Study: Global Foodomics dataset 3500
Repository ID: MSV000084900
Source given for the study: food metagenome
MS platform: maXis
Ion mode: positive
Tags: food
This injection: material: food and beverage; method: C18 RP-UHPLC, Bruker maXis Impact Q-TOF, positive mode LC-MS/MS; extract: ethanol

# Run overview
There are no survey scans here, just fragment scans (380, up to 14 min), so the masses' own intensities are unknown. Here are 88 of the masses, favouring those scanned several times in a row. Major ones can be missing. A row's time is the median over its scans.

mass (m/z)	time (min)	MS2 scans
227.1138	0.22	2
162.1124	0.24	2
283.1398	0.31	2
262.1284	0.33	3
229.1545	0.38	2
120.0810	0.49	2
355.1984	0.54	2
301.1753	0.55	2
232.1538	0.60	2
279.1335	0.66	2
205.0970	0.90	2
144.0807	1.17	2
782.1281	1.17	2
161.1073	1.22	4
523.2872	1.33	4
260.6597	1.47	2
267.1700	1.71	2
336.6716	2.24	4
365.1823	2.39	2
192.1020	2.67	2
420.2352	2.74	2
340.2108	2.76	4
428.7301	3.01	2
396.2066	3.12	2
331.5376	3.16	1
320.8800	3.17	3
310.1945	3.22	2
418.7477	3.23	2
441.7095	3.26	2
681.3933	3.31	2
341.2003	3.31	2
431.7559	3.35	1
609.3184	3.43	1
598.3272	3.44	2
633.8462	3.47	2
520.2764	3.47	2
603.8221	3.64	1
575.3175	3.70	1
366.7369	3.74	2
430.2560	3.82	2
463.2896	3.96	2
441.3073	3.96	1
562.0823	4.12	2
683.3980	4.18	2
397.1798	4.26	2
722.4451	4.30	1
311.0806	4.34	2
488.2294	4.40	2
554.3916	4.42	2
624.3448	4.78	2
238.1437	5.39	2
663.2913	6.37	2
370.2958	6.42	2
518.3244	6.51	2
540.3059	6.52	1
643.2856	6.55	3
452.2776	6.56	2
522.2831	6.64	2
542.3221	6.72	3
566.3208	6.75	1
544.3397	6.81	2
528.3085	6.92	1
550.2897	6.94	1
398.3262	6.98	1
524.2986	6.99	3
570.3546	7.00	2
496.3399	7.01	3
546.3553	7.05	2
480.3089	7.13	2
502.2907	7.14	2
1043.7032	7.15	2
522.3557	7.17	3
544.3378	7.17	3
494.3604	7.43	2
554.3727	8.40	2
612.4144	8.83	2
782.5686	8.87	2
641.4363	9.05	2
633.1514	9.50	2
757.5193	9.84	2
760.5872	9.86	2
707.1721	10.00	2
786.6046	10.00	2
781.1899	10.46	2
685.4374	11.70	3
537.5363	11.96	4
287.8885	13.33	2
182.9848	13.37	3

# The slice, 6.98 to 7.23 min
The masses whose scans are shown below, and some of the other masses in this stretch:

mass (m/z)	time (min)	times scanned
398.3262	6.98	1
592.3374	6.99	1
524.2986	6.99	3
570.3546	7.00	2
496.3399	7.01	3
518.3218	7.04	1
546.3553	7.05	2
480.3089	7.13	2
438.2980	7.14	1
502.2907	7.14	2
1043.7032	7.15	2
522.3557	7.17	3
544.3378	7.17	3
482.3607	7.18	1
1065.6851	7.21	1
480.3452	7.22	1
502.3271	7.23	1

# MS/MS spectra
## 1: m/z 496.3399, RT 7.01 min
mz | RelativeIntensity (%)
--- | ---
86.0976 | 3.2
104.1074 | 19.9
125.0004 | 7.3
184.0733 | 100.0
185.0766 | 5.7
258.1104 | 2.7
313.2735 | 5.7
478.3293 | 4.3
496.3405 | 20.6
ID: [M+H]+ of LPC 16:0, C24H50NO7P (rule-based lipid annotation). The spectrum gives chain length, not branching or attachment site.
Peaks:
496.3405 precursor
478.3293 C24H49NO6P+
184.0733 C5H15NO4P+
125.0004 C2H6O4P+
104.1074 C5H14NO+

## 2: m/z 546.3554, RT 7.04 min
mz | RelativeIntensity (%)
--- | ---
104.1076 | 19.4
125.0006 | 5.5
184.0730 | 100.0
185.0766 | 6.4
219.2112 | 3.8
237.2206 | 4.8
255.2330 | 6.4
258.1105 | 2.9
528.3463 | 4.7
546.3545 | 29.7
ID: Level 3: LPC 20:3 | C28H52NO7P | [M+H]+.
Peaks:
546.3545 precursor
528.3463 C28H51NO6P+
255.2330 C16H31O2+
125.0006 C2H6O4P+
104.1076 C5H14NO+

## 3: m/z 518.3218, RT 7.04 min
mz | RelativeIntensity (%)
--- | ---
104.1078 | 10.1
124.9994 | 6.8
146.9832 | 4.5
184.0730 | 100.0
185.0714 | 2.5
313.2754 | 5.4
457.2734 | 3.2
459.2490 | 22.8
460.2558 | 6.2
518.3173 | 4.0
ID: Elutes with scan 1, and together they fit one molecule, C24H50NO7P, as [M+H]+ there and [M+Na]+ here. So this ion is probably C24H50NNaO7P+.
Peaks:
459.2490 C21H41NaO7P+
313.2754 C19H37O3+
146.9832 C2H5NaO4P+
104.1078 C5H14NO+

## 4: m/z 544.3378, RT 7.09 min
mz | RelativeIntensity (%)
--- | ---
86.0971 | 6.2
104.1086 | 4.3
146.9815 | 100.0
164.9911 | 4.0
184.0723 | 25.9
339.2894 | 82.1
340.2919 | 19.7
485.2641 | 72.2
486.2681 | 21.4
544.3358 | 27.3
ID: Likely formula C26H52NO7P ([M+Na]+, ion C26H52NNaO7P+). (p = 0.96). Likely class: Glycerophospholipids.
Peaks:
544.3358 precursor
485.2641 C23H43NaO7P+
146.9815 C2H5NaO4P+
86.0971 C5H12N+

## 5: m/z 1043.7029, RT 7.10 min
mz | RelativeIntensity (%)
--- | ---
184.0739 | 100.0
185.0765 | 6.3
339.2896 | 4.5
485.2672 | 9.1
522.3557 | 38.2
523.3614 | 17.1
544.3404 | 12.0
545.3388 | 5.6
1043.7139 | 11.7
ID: Elutes with scan 4, and together they fit one molecule, C26H52NO7P, as [M+Na]+ there and [2M+H]+ here. So this ion is probably C52H105N2O14P2+.
Peaks:
1043.7139 precursor
339.2896 C21H39O3+
184.0739 C5H15NO4P+

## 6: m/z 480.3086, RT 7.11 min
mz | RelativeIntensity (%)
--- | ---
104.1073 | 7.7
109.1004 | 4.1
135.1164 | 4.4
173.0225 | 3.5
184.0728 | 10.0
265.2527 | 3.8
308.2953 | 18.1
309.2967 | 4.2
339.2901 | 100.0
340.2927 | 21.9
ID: Ion formula C23H47NO7P+; adduct and structure open. (p = 1.00).
Peaks:
339.2901 C21H39O3+
308.2953 C20H38NO+
135.1164 C10H15+
104.1073 C5H14NO+

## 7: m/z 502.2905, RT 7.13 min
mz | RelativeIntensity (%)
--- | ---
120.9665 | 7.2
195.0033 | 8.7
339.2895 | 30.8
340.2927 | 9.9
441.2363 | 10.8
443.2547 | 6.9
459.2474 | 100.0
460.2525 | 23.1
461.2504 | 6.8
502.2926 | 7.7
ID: [M+Na]+ of LPE 18:1, C23H46NO7P; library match, given at the level the spectrum supports.
Peaks:
502.2926 precursor
195.0033 C3H9NaO6P+

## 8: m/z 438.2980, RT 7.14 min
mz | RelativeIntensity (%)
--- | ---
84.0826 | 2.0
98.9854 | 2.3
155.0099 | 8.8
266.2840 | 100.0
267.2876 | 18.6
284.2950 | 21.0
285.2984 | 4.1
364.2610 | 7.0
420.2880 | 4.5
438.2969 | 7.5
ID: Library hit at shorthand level: LPE O-16:1 | C21H44NO6P | [M+H]+.
Peaks:
438.2969 precursor
420.2880 C21H43NO5P+
364.2610 C18H39NO4P+
284.2950 C18H38NO+
98.9854 H4O4P+

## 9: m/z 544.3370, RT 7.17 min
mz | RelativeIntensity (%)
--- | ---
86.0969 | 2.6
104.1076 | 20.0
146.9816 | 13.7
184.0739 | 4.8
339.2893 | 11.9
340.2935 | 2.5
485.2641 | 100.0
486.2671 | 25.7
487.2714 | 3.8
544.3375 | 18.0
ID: Likely formula C26H52NO7P ([M+Na]+, ion C26H52NNaO7P+). (p = 0.99).
Peaks:
544.3375 precursor
485.2641 C23H43NaO7P+
146.9816 C2H5NaO4P+
104.1076 C5H14NO+

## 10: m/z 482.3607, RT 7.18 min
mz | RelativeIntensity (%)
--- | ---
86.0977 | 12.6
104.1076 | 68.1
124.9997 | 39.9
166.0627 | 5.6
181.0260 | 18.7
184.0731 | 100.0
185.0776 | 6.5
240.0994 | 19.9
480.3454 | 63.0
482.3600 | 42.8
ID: Level 3: C24H52NO6P | [M+H]+ | LPC O-16:0 or isomer.
Peaks:
482.3600 precursor
184.0731 C5H15NO4P+
166.0627 C5H13NO3P+
124.9997 C2H6O4P+
104.1076 C5H14NO+
86.0977 C5H12N+

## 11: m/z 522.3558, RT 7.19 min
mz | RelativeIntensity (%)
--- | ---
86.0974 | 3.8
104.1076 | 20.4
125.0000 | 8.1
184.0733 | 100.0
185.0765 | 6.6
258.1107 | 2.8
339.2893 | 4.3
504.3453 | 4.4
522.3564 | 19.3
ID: Comes out with scan 4, and together they fit one molecule, C26H52NO7P, as [M+Na]+ there and [M+H]+ here. LPC 18:1, C26H52NO7P, [M+H]+; lysophosphatidylcholine by its class-specific fragments. Double-bond position and branching are not determined.
Peaks:
522.3564 precursor
504.3453 C26H51NO6P+
339.2893 C21H39O3+
184.0733 C5H15NO4P+
125.0000 C2H6O4P+
104.1076 C5H14NO+

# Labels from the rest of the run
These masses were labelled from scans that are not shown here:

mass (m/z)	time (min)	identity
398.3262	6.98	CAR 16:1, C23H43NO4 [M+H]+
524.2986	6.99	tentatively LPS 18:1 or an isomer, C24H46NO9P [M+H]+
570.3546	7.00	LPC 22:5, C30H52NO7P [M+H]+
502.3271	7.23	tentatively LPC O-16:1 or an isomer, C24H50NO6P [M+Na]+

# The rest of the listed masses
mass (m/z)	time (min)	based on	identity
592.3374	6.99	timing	probably [M+Na]+ of the molecule that gives 570.3546 (LPC 22:5)
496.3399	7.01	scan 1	LPC 16:0, C24H50NO7P [M+H]+
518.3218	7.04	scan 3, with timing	probably [M+Na]+ of the molecule that gives 496.3399 (LPC 16:0)
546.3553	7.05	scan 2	LPC 20:3, C28H52NO7P [M+H]+
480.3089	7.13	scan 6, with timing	probably [M+H]+ of the molecule that gives 502.2907 (putatively LPE 18:1)
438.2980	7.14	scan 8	putatively LPE O-16:1, C21H44NO6P [M+H]+
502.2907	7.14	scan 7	putatively LPE 18:1, C23H46NO7P [M+Na]+
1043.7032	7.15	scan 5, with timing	probably [2M+H]+ of the molecule that gives 522.3557 (LPC 18:1)
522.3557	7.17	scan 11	LPC 18:1, C26H52NO7P [M+H]+
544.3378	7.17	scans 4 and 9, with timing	probably [M+Na]+ of the molecule that gives 522.3557 (LPC 18:1)
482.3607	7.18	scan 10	tentatively LPC O-16:0 or an isomer, C24H52NO6P [M+H]+
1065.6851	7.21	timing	probably [2M+Na]+ of the molecule that gives 522.3557 (LPC 18:1)
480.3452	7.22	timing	probably [M+H]+ of the molecule that gives 502.3271 (tentatively LPC O-16:1 or an isomer)

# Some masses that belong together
- At 7.00 min, 2 masses probably come from one molecule, LPC 22:5 (C30H52NO7P): 570.3546 [M+H]+ and 592.3374 [M+Na]+.
- At 7.01 min, 2 masses probably come from one molecule, LPC 16:0 (C24H50NO7P): 496.3399 [M+H]+ and 518.3218 [M+Na]+.
- At 7.14 min, 2 masses probably come from one molecule, putatively LPE 18:1 (C23H46NO7P): 502.2907 [M+Na]+ and 480.3089 [M+H]+.
- At 7.17 min, 4 masses probably come from one molecule, LPC 18:1 (C26H52NO7P): 522.3557 [M+H]+, 544.3378 [M+Na]+, 1043.7032 [2M+H]+ and 1065.6851 [2M+Na]+.
- At 7.23 min, 2 masses probably come from one molecule, tentatively LPC O-16:1 or an isomer (C24H50NO6P): 502.3271 [M+Na]+ and 480.3452 [M+H]+.